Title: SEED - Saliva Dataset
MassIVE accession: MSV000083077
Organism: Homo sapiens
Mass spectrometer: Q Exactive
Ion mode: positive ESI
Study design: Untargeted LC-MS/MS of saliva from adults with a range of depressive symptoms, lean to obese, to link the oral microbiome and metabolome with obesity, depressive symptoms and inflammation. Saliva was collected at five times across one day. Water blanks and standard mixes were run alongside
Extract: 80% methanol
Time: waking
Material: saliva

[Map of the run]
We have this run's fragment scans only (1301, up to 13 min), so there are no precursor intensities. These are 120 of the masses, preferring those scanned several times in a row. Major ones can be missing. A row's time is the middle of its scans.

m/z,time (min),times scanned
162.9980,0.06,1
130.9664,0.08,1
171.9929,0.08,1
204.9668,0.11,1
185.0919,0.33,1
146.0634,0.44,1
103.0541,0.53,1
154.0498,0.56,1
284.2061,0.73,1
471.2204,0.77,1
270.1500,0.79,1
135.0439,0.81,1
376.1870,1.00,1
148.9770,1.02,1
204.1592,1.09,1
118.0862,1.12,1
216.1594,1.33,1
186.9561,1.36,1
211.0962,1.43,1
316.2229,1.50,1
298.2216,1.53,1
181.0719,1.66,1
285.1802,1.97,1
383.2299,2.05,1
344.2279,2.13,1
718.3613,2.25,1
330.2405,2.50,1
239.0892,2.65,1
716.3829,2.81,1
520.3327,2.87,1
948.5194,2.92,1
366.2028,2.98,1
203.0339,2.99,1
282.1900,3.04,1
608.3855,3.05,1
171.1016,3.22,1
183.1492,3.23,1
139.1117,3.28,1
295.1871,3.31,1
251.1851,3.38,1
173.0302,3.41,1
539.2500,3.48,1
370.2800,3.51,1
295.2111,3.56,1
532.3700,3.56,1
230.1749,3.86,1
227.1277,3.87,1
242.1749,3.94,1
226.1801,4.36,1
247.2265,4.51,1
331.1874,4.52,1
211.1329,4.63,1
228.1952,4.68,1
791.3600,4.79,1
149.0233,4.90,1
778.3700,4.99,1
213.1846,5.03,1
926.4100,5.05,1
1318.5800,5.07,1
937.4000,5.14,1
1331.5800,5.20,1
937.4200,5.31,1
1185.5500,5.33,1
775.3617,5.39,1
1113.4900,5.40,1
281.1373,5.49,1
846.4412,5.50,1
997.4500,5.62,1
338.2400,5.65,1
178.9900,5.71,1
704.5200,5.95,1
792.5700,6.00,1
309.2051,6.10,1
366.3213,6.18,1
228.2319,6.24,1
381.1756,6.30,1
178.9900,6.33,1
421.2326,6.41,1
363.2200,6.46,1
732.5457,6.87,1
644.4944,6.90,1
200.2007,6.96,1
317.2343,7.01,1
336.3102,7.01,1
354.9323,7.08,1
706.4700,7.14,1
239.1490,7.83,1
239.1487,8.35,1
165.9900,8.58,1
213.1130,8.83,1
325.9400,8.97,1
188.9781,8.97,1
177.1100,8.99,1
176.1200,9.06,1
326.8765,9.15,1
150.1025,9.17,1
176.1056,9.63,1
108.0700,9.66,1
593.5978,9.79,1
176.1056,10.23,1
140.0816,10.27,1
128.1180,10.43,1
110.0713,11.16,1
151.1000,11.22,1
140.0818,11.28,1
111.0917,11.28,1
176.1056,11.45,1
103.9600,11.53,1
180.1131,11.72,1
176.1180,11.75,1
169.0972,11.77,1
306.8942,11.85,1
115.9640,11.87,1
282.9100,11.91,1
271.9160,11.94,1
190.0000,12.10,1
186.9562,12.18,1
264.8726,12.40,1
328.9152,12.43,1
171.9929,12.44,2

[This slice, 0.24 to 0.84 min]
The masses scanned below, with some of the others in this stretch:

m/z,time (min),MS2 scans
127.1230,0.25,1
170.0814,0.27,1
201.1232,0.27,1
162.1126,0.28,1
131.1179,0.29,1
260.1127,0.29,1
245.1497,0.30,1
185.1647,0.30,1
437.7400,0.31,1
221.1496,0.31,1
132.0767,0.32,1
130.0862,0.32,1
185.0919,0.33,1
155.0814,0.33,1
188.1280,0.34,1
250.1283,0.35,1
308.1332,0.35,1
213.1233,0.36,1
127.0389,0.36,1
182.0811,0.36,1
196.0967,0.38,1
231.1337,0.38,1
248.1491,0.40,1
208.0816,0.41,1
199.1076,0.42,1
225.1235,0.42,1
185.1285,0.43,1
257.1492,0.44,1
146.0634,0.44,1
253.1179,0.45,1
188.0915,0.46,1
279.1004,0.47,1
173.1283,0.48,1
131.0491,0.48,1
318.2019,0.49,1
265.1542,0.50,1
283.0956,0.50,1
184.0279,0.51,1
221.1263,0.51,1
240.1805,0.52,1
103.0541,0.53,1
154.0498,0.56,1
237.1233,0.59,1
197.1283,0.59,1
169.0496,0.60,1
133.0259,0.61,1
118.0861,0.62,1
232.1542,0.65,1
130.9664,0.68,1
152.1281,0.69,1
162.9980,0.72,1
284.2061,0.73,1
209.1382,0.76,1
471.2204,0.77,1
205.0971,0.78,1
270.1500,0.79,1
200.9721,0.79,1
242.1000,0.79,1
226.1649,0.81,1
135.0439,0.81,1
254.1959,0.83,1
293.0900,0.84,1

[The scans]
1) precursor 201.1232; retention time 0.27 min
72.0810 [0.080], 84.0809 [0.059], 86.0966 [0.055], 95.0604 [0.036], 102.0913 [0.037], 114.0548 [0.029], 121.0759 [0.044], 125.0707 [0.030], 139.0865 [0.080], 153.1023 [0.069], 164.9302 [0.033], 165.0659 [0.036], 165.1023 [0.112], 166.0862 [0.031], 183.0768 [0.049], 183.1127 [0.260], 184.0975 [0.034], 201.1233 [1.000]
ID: The ion is C9H17N2O3+.
Fragment ions: m/z 72.0810 C4H10N+; m/z 84.0809 C5H10N+; m/z 86.0966 C5H12N+; m/z 95.0604 C5H7N2+; m/z 102.0913 C5H12NO+ (C4H5NO2 lost); m/z 114.0548 C5H8NO2+ (C4H9NO lost); m/z 121.0759 C7H9N2+; m/z 125.0707 C6H9N2O+ (C3H8O2 lost); m/z 139.0865 C7H11N2O+ (C2H6O2 lost); m/z 153.1023 C8H13N2O+ (CH4O2 lost); m/z 165.1023 C9H13N2O+ (2 H2O lost); m/z 166.0862 C9H12NO2+ (H2O + NH3 lost); m/z 183.1127 C9H15N2O2+ (H2O lost); m/z 184.0975 C9H14NO3+ (NH3 lost); m/z 201.1233 C9H17N2O3+ (precursor)

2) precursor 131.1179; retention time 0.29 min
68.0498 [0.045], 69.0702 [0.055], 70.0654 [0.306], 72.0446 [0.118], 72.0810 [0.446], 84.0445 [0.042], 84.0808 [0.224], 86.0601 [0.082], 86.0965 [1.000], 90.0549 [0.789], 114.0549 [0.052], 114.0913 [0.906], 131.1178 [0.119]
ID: Best ion formula, uncertain: C6H15N2O+. This ion alone may not settle the call.
Fragment ions: m/z 68.0498 C4H6N+; m/z 69.0702 C5H9+ (CH6N2O lost); m/z 70.0654 C4H8N+ (C2H7NO lost); m/z 72.0446 C3H6NO+ (C3H9N lost); m/z 72.0810 C4H10N+ (C2H5NO lost); m/z 84.0808 C5H10N+ (CH5NO lost); m/z 86.0601 C4H8NO+ (C2H7N lost); m/z 86.0965 C5H12N+ (CH3NO lost); m/z 114.0913 C6H12NO+ (NH3 lost); m/z 131.1178 C6H15N2O+ (precursor)

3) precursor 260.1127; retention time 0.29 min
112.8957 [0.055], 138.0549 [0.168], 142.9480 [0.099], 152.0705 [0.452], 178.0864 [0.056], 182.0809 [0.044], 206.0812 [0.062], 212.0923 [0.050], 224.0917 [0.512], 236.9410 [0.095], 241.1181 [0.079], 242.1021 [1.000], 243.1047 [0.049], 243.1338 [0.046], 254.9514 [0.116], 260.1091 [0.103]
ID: Ion C11H18NO6+, likely [M+H]+ of C11H17NO6; structure open.
Fragment ions: m/z 138.0549 C7H8NO2+; m/z 152.0705 C8H10NO2+; m/z 178.0864 C10H12NO2+; m/z 182.0809 C9H12NO3+ (C2H6O3 lost); m/z 206.0812 C11H12NO3+ (3 H2O lost); m/z 212.0923 C10H14NO4+ (CH4O2 lost); m/z 224.0917 C11H14NO4+ (2 H2O lost); m/z 242.1021 C11H16NO5+ (H2O lost)

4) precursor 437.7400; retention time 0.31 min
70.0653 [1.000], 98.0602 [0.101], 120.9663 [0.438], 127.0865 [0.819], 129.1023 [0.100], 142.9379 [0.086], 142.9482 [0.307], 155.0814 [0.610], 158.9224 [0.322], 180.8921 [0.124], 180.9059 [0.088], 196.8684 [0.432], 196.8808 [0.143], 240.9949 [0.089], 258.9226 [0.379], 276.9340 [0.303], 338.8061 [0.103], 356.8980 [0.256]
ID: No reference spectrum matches. No confident formula. Fragments with one fitting formula: 155.0814 C7H11N2O2+, 129.1023 C6H13N2O+, 127.0865 C6H11N2O+, 98.0602 C5H8NO+, 70.0653 C4H8N+. Commonly read as 70.0653 (proline immonium), though other structures fit.

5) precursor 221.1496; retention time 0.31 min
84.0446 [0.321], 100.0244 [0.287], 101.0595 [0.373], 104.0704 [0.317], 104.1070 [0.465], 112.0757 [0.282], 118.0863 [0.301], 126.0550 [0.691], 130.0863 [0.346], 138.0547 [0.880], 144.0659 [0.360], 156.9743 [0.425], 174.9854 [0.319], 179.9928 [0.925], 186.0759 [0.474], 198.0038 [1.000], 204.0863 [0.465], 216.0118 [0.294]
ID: The ion is C9H21N2O4+. This scan alone may not settle the call.
Fragment ions: m/z 84.0446 C4H6NO+; m/z 101.0595 C5H9O2+; m/z 104.0704 C4H10NO2+; m/z 104.1070 C5H14NO+; m/z 112.0757 C6H10NO+; m/z 118.0863 C5H12NO2+; m/z 126.0550 C6H8NO2+; m/z 130.0863 C6H12NO2+ (C3H9NO2 lost); m/z 144.0659 C6H10NO3+

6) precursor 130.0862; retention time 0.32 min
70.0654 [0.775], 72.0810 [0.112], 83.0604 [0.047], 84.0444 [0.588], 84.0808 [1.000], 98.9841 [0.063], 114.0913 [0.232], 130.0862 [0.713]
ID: The ion is C6H12NO2+. Class: Carboxylic acids and derivatives.
Fragment ions: m/z 70.0654 C4H8N+ (C2H4O2 lost); m/z 72.0810 C4H10N+ (C2H2O2 lost); m/z 84.0444 C4H6NO+ (C2H6O lost); m/z 84.0808 C5H10N+ (CH2O2 lost); m/z 130.0862 C6H12NO2+ (precursor)

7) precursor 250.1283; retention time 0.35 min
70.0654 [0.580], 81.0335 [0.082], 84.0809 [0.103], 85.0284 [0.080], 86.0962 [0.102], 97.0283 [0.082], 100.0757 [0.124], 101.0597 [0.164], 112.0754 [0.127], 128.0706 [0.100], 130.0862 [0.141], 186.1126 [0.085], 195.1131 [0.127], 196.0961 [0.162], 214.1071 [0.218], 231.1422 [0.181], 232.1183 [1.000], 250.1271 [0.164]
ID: Ion C10H20NO6+, likely [M+H]+ of C10H19NO6; structure open.
Fragment ions: m/z 70.0654 C4H8N+; m/z 81.0335 C5H5O+; m/z 84.0809 C5H10N+; m/z 85.0284 C4H5O2+; m/z 86.0962 C5H12N+; m/z 97.0283 C5H5O2+; m/z 100.0757 C5H10NO+; m/z 101.0597 C5H9O2+; m/z 112.0754 C6H10NO+; m/z 128.0706 C6H10NO2+; m/z 130.0862 C6H12NO2+; m/z 186.1126 C9H16NO3+ (CH2O2 + H2O lost); m/z 196.0961 C10H14NO3+ (3 H2O lost); m/z 214.1071 C10H16NO4+ (2 H2O lost); m/z 232.1183 C10H18NO5+ (H2O lost); m/z 250.1271 C10H20NO6+ (precursor)

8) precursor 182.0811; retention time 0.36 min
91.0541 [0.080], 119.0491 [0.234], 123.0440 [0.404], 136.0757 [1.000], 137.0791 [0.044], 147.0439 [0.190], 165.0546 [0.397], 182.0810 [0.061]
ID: Putatively Tyrosine (C9H11NO3, [M+H]+): NC(Cc1ccc(O)cc1)C(=O)O. Class: Organic acids and derivatives > Carboxylic acids and derivatives.
Fragment ions: m/z 91.0541 C7H7+ (C2H5NO3 lost); m/z 119.0491 C8H7O+ (CH5NO2 lost); m/z 123.0440 C7H7O2+ (C2H5NO lost); m/z 136.0757 C8H10NO+ (CH2O2 lost); m/z 147.0439 C9H7O2+ (H2O + NH3 lost); m/z 165.0546 C9H9O3+ (NH3 lost); m/z 182.0810 C9H12NO3+ (precursor)

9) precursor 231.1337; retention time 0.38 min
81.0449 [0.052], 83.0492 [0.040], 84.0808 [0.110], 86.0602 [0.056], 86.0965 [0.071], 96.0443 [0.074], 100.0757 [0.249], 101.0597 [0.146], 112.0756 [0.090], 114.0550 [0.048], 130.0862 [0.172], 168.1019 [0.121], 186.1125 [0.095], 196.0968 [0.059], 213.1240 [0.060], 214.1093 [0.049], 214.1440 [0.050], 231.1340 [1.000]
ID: The ion is C10H19N2O4+.
Fragment ions: m/z 81.0449 C4H5N2+; m/z 83.0492 C5H7O+; m/z 84.0808 C5H10N+; m/z 86.0602 C4H8NO+; m/z 86.0965 C5H12N+; m/z 96.0443 C5H6NO+; m/z 100.0757 C5H10NO+; m/z 101.0597 C5H9O2+; m/z 112.0756 C6H10NO+; m/z 114.0550 C5H8NO2+; m/z 130.0862 C6H12NO2+; m/z 168.1019 C9H14NO2+ (CH5NO2 lost); m/z 186.1125 C9H16NO3+ (CH3NO lost); m/z 196.0968 C10H14NO3+ (H2O + NH3 lost); m/z 213.1240 C10H17N2O3+ (H2O lost); m/z 231.1340 C10H19N2O4+ (precursor)

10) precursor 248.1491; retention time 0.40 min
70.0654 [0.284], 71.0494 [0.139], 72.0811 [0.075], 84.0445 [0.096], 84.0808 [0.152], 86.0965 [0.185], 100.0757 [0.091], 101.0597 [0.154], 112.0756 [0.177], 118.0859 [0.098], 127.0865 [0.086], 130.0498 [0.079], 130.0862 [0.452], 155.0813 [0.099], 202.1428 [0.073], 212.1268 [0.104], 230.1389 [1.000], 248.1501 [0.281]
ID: Ion C11H22NO5+, likely [M+H]+ of C11H21NO5; structure open.
Fragment ions: m/z 70.0654 C4H8N+; m/z 71.0494 C4H7O+; m/z 72.0811 C4H10N+; m/z 84.0445 C4H6NO+; m/z 84.0808 C5H10N+; m/z 86.0965 C5H12N+; m/z 100.0757 C5H10NO+; m/z 101.0597 C5H9O2+; m/z 112.0756 C6H10NO+; m/z 118.0859 C5H12NO2+; m/z 130.0498 C5H8NO3+; m/z 130.0862 C6H12NO2+; m/z 230.1389 C11H20NO4+ (H2O lost); m/z 248.1501 C11H22NO5+ (precursor)

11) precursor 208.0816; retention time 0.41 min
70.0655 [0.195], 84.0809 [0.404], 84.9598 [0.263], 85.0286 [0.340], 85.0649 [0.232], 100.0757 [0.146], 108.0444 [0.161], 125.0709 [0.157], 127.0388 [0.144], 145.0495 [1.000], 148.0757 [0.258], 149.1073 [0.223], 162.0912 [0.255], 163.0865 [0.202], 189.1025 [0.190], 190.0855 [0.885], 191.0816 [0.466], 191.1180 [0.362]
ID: Best ion formula, uncertain: C7H14NO6+.

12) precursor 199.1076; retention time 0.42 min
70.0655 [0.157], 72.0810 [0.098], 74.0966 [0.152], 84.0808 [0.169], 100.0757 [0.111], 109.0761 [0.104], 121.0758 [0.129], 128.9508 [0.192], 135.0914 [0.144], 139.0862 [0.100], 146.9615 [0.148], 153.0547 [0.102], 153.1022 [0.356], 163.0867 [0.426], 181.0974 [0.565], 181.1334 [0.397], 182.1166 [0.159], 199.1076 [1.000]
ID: Appears at about the same time as scan 8, and together they fit one molecule, C9H11NO3, as [M+H]+ there and [M+NH4]+ here. That would make the ion C9H15N2O3+.
Fragment ions: m/z 70.0655 C4H8N+; m/z 72.0810 C4H10N+; m/z 74.0966 C4H12N+; m/z 84.0808 C5H10N+; m/z 100.0757 C5H10NO+ (C4H5NO2 lost); m/z 109.0761 C6H9N2+ (C3H6O3 lost); m/z 121.0758 C7H9N2+ (C2H6O3 lost); m/z 135.0914 C8H11N2+ (CH2O2 + H2O lost); m/z 139.0862 C7H11N2O+ (C2H4O2 lost); m/z 153.0547 C8H9O3+ (CH6N2 lost); m/z 153.1022 C8H13N2O+ (CH2O2 lost); m/z 163.0867 C9H11N2O+ (2 H2O lost); m/z 181.0974 C9H13N2O2+ (H2O lost); m/z 199.1076 C9H15N2O3+ (precursor)

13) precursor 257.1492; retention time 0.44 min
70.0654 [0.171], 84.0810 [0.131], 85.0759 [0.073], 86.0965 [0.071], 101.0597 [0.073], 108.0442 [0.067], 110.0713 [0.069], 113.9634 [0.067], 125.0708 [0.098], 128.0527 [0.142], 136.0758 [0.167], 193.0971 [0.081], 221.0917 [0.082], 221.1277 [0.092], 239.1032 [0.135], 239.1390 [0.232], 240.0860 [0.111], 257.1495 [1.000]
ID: Best ion formula, uncertain: C12H21N2O4+.
Fragment ions: m/z 70.0654 C4H8N+; m/z 84.0810 C5H10N+; m/z 85.0759 C4H9N2+; m/z 86.0965 C5H12N+; m/z 101.0597 C5H9O2+; m/z 108.0442 C6H6NO+; m/z 125.0708 C6H9N2O+; m/z 136.0758 C8H10NO+; m/z 193.0971 C10H13N2O2+; m/z 221.1277 C12H17N2O2+ (2 H2O lost); m/z 239.1390 C12H19N2O3+ (H2O lost); m/z 257.1495 C12H21N2O4+ (precursor)

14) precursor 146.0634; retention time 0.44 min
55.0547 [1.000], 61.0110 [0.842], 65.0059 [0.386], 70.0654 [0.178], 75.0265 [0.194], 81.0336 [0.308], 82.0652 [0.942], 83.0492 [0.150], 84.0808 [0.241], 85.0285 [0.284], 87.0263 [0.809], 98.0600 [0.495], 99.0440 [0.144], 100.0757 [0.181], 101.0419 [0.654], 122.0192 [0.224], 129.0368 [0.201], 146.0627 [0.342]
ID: The ion is C6H12NOS+.
Fragment ions: m/z 55.0547 C4H7+ (C2H5NOS lost); m/z 61.0110 C2H5S+ (C4H7NO lost); m/z 65.0059 CH5OS+ (C5H7N lost); m/z 70.0654 C4H8N+ (C2H4OS lost); m/z 75.0265 C3H7S+ (C3H5NO lost); m/z 81.0336 C5H5O+; m/z 82.0652 C5H8N+ (CH4OS lost); m/z 83.0492 C5H7O+ (CH5NS lost); m/z 84.0808 C5H10N+ (CH2OS lost); m/z 87.0263 C4H7S+ (C2H5NO lost); m/z 98.0600 C5H8NO+ (CH4S lost); m/z 100.0757 C5H10NO+ (CH2S lost); m/z 101.0419 C5H9S+ (CH3NO lost); m/z 129.0368 C6H9OS+ (NH3 lost); m/z 146.0627 C6H12NOS+ (precursor)

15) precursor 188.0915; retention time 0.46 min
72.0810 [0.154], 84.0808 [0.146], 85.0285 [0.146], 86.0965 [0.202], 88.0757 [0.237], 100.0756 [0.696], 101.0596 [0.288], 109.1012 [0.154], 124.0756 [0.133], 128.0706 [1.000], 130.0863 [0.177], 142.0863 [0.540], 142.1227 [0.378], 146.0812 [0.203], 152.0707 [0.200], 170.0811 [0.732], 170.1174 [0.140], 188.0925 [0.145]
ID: Ion C8H14NO4+, likely [M+H]+ of C8H13NO4; structure open.
Structure candidates for C8H13NO4 [M+H]+, most likely first: 0.18 2-amino-6,7-dioxooctanoic acid, CC(=O)C(=O)CCCC(N)C(=O)O; 0.82 other
Fragment ions: m/z 72.0810 C4H10N+; m/z 84.0808 C5H10N+; m/z 85.0285 C4H5O2+; m/z 86.0965 C5H12N+; m/z 88.0757 C4H10NO+; m/z 100.0756 C5H10NO+ (C3H4O3 lost); m/z 101.0596 C5H9O2+ (C3H5NO2 lost); m/z 124.0756 C7H10NO+ (CH2O2 + H2O lost); m/z 128.0706 C6H10NO2+ (C2H4O2 lost); m/z 130.0863 C6H12NO2+ (C2H2O2 lost); m/z 142.0863 C7H12NO2+ (CH2O2 lost); m/z 146.0812 C6H12NO3+ (C2H2O lost); m/z 152.0707 C8H10NO2+ (2 H2O lost); m/z 170.0811 C8H12NO3+ (H2O lost); m/z 188.0925 C8H14NO4+ (precursor)

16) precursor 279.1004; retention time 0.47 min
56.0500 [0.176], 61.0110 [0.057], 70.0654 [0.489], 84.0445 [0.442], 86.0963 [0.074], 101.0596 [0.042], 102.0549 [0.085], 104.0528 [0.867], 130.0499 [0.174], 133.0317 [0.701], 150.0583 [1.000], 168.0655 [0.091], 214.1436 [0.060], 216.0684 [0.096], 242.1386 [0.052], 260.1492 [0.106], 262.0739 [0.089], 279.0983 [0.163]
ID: Level 2: gamma-Glutamylmethionine | C10H18N2O5S | [M+H]+ | CSCCC(N=C(O)CCC(N)C(=O)O)C(=O)O. Class: Organic acids and derivatives > Carboxylic acids and derivatives.
Fragment ions: m/z 56.0500 C3H6N+; m/z 61.0110 C2H5S+; m/z 84.0445 C4H6NO+; m/z 102.0549 C4H8NO2+; m/z 104.0528 C4H10NS+; m/z 130.0499 C5H8NO3+; m/z 133.0317 C5H9O2S+; m/z 150.0583 C5H12NO2S+; m/z 168.0655 C8H10NO3+; m/z 216.0684 C9H14NO3S+ (CH5NO2 lost); m/z 262.0739 C10H16NO5S+ (NH3 lost); m/z 279.0983 C10H19N2O5S+ (precursor)

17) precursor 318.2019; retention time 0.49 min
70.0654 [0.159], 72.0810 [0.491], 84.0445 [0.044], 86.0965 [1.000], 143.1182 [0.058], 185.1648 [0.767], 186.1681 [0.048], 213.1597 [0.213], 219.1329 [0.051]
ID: Ion C14H28N3O5+, likely [M+H]+ of C14H27N3O5; structure open. Class: Polypeptides.
Structure candidates for C14H27N3O5 [M+H]+, most likely first: 0.13 Val-Ile-Ser, CCC(C)C(NC(=O)C(N)C(C)C)C(=O)NC(CO)C(=O)O; 0.06 Val-Leu-Ser, CC(C)CC(NC(=O)C(N)C(C)C)C(=O)NC(CO)C(=O)O; 0.06 Ile-Val-Ser, CCC(C)C(N)C(=O)NC(C(=O)NC(CO)C(=O)O)C(C)C; 0.03 Leu-Val-Ser, CC(C)CC(N)C(=O)NC(C(=O)NC(CO)C(=O)O)C(C)C; 0.72 other
Fragment ions: m/z 70.0654 C4H8N+; m/z 72.0810 C4H10N+; m/z 84.0445 C4H6NO+; m/z 86.0965 C5H12N+; m/z 143.1182 C7H15N2O+; m/z 185.1648 C10H21N2O+; m/z 213.1597 C11H21N2O2+; m/z 219.1329 C9H19N2O4+ (C5H9NO lost)

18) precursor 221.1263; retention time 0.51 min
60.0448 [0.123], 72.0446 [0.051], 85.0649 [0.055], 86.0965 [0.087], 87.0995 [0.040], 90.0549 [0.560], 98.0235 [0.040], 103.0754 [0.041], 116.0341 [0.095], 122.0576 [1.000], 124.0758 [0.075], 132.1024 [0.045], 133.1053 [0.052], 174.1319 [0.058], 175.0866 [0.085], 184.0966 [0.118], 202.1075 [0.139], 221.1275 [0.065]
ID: The ion is C10H18N2NaO2+. This ion alone may not settle the call.
Fragment ions: m/z 60.0448 C2H6NO+; m/z 72.0446 C3H6NO+; m/z 85.0649 C5H9O+; m/z 86.0965 C5H12N+; m/z 90.0549 C3H8NO2+; m/z 98.0235 C4H4NO2+; m/z 103.0754 C5H11O2+; m/z 122.0576 C5H9NNaO+ (C5H9NO lost); m/z 124.0758 C7H10NO+ (C3H8NNaO lost); m/z 132.1024 C6H14NO2+ (C4H4NNa lost); m/z 221.1275 C10H18N2NaO2+ (precursor)

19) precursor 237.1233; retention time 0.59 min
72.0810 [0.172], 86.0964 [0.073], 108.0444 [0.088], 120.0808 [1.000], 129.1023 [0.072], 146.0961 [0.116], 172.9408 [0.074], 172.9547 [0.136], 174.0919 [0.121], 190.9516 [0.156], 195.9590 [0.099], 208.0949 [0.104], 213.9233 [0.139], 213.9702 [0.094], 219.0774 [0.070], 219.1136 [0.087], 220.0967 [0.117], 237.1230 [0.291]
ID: Ion C12H17N2O3+, likely [M+H]+ of C12H16N2O3; structure open.
Fragment ions: m/z 72.0810 C4H10N+; m/z 86.0964 C5H12N+; m/z 108.0444 C6H6NO+; m/z 120.0808 C8H10N+; m/z 129.1023 C6H13N2O+; m/z 146.0961 C10H12N+ (C2H5NO3 lost); m/z 174.0919 C11H12NO+ (CH5NO2 lost); m/z 219.1136 C12H15N2O2+ (H2O lost); m/z 220.0967 C12H14NO3+ (NH3 lost); m/z 237.1230 C12H17N2O3+ (precursor)

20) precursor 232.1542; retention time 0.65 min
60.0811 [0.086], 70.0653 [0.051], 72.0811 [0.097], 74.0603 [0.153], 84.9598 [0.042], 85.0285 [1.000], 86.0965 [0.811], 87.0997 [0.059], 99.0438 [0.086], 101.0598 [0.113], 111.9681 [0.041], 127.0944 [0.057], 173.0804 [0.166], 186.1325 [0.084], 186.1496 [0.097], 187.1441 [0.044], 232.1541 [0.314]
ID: Fragments are those of a acylcarnitine. Mass fits CAR 4:0, C11H21NO4, as [M+H]+.
Fragment ions: m/z 60.0811 C3H10N+; m/z 70.0653 C4H8N+; m/z 72.0811 C4H10N+; m/z 74.0603 C3H8NO+; m/z 85.0285 C4H5O2+; m/z 86.0965 C5H12N+; m/z 99.0438 C5H7O2+; m/z 101.0598 C5H9O2+; m/z 173.0804 C8H13O4+ (C3H9N lost); m/z 186.1496 C10H20NO2+ (CH2O2 lost); m/z 232.1541 C11H22NO4+ (precursor)

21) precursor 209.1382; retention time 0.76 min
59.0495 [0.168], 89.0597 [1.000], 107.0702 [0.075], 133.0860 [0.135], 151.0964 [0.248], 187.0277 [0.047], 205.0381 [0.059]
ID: Ion C9H21O5+, likely [M+H]+ of C9H20O5; structure open. Class: Organooxygen compounds.
Structure candidates for C9H20O5 [M+H]+, most likely first: 0.16 2-[2-[2-(2-hydroxyethoxy)ethoxy]ethoxy]propan-1-ol, CC(CO)OCCOCCOCCO (in silico); 0.06 COCCOCCOCCOCCO; 0.78 other
Fragment ions: m/z 59.0495 C3H7O+; m/z 89.0597 C4H9O2+; m/z 107.0702 C4H11O3+; m/z 133.0860 C6H13O3+ (C3H8O2 lost); m/z 151.0964 C6H15O4+ (C3H6O lost)

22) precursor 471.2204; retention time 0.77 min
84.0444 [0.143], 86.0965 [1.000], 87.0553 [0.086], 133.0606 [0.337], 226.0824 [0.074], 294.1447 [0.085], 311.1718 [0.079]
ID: Ion C19H31N6O8+, likely [M+H]+ of C19H30N6O8; structure open. Class: Polypeptides.
Structure candidates for C19H30N6O8 [M+H]+, most likely first: 0.20 CC(C)CC(NC(=O)C(CC(N)=O)NC(=O)C1CCC(=O)N1)C(=O)NC(CC(N)=O)C(=O)O (in silico); 0.80 other
Fragment ions: m/z 84.0444 C4H6NO+; m/z 86.0965 C5H12N+; m/z 87.0553 C3H7N2O+; m/z 133.0606 C4H9N2O3+; m/z 226.0824 C9H12N3O4+; m/z 294.1447 C14H20N3O4+; m/z 311.1718 C14H23N4O4+

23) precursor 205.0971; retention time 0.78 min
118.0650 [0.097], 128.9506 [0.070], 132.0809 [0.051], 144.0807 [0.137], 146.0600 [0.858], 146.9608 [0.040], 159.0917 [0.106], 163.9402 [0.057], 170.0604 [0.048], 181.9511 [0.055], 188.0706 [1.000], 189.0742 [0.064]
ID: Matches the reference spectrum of Tryptophan. Formula C11H12N2O2, ion [M+H]+, structure NC(Cc1c[nH]c2ccccc12)C(=O)O. Could also be O=C(O)CNCc1c[nH]c2ccccc12. Class: Indoles and derivatives.
Fragment ions: m/z 118.0650 C8H8N+ (C3H5NO2 lost); m/z 132.0809 C9H10N+ (C2H3NO2 lost); m/z 144.0807 C10H10N+ (CH3NO2 lost); m/z 146.0600 C9H8NO+ (C2H5NO lost); m/z 159.0917 C10H11N2+ (CH2O2 lost); m/z 170.0604 C11H8NO+ (H2O + NH3 lost); m/z 188.0706 C11H10NO2+ (NH3 lost)

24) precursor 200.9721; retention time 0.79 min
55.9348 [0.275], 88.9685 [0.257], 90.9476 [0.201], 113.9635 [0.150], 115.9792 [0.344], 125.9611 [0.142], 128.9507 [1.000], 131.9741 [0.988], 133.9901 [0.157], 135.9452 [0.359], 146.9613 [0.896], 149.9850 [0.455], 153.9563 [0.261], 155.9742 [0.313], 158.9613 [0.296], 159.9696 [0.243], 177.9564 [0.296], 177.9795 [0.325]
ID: Probably not a sample metabolite as such: iron adduct ion, FeC5H7NO4+.

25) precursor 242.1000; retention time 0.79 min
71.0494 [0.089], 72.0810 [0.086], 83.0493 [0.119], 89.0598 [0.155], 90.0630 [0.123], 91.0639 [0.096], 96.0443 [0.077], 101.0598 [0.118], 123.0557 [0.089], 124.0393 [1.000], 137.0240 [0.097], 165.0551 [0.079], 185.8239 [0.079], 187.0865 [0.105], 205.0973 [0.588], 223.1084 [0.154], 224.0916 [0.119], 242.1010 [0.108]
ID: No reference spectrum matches. No confident formula. Fragments with one fitting formula: 123.0557 C6H7N2O+, 101.0598 C5H9O2+, 89.0598 C4H9O2+, 83.0493 C5H7O+, 72.0810 C4H10N+, 71.0494 C4H7O+. Commonly read as 89.0598 (polyethylene glycol unit), though other structures fit.

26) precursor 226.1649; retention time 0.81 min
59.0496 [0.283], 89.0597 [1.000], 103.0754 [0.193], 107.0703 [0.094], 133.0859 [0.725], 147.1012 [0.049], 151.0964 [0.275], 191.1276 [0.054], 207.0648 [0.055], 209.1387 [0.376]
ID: Comes out with scan 21, and the two masses fit one molecule, C9H20O5, as [M+H]+ there and [M+NH4]+ here. So this ion is probably C9H24NO5+.
Structure candidates for C9H20O5 [M+NH4]+, most likely first: 0.45 COCCOCCOCCOCCO; 0.05 3-[2-[2-(2-hydroxyethoxy)ethoxy]ethoxy]propan-1-ol, OCCCOCCOCCOCCO (in silico); 0.03 1-[2-[2-(2-hydroxyethoxy)ethoxy]ethoxy]propan-2-ol, CC(O)COCCOCCOCCO (in silico); 0.47 other
Fragment ions: m/z 59.0496 C3H7O+; m/z 89.0597 C4H9O2+; m/z 103.0754 C5H11O2+; m/z 107.0703 C4H11O3+; m/z 133.0859 C6H13O3+; m/z 147.1012 C7H15O3+; m/z 151.0964 C6H15O4+ (C3H9NO lost); m/z 191.1276 C9H19O4+ (H2O + NH3 lost); m/z 209.1387 C9H21O5+ (NH3 lost)

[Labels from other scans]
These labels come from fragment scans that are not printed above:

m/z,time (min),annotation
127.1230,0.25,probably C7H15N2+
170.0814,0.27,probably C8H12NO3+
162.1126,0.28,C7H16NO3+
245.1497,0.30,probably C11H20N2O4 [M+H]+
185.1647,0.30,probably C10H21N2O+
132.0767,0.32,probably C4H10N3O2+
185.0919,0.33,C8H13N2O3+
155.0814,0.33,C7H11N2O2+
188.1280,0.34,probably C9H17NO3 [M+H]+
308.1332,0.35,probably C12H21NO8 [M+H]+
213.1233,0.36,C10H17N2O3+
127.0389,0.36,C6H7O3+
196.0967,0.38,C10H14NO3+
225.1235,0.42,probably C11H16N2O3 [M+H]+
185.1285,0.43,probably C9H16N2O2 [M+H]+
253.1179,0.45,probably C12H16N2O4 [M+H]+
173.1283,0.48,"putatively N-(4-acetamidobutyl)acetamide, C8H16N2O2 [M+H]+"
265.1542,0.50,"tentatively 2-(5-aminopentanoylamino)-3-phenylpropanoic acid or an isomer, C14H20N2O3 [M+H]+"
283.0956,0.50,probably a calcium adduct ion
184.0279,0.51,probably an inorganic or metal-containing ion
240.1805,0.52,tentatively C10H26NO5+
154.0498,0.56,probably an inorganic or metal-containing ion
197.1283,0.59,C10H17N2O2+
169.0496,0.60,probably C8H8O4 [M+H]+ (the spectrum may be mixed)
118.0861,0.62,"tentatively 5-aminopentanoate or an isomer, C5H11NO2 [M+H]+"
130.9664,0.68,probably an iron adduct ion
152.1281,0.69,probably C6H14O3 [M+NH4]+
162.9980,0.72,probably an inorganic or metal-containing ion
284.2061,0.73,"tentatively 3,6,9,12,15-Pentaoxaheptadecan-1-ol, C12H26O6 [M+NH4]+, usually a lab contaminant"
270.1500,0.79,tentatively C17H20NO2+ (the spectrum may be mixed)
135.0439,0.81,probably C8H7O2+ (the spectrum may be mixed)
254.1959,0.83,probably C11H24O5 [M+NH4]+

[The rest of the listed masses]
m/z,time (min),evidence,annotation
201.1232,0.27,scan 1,C9H17N2O3+
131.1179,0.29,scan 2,tentatively C6H15N2O+
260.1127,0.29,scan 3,probably C11H17NO6 [M+H]+
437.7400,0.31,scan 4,not assigned
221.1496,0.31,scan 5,probably C9H21N2O4+
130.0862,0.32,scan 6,C6H12NO2+
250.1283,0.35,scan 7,probably C10H19NO6 [M+H]+
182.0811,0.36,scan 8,"putatively Tyrosine, C9H11NO3 [M+H]+"
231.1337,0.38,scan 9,C10H19N2O4+
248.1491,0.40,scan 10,probably C11H21NO5 [M+H]+
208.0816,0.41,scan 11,tentatively C7H14NO6+
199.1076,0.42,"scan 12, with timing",probably [M+NH4]+ of the molecule that gives 182.0811 (putatively Tyrosine)
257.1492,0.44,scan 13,tentatively C12H21N2O4+
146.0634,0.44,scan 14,C6H12NOS+
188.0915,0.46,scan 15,probably C8H13NO4 [M+H]+
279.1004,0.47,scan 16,"putatively gamma-Glutamylmethionine, C10H18N2O5S [M+H]+"
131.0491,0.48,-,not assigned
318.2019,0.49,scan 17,probably C14H27N3O5 [M+H]+
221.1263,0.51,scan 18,probably C10H18N2NaO2+
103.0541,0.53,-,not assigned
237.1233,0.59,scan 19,probably C12H16N2O3 [M+H]+
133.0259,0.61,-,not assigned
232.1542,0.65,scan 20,"CAR 4:0, C11H21NO4 [M+H]+"
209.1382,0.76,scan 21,probably C9H20O5 [M+H]+
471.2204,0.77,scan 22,probably C19H30N6O8 [M+H]+
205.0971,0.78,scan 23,"putatively Tryptophan or an isomer, C11H12N2O2 [M+H]+"
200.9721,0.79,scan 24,probably an iron adduct ion
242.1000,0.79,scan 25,not assigned
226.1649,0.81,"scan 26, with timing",probably [M+NH4]+ of the molecule that gives 209.1382 (C9H20O5)
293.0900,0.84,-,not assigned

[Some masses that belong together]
- At 0.36 min, 2 masses probably come from one molecule, putatively Tyrosine (C9H11NO3): 182.0811 [M+H]+ and 199.1076 [M+NH4]+.
- At 0.76 min, 2 masses probably come from one molecule, C9H20O5: 209.1382 [M+H]+ and 226.1649 [M+NH4]+.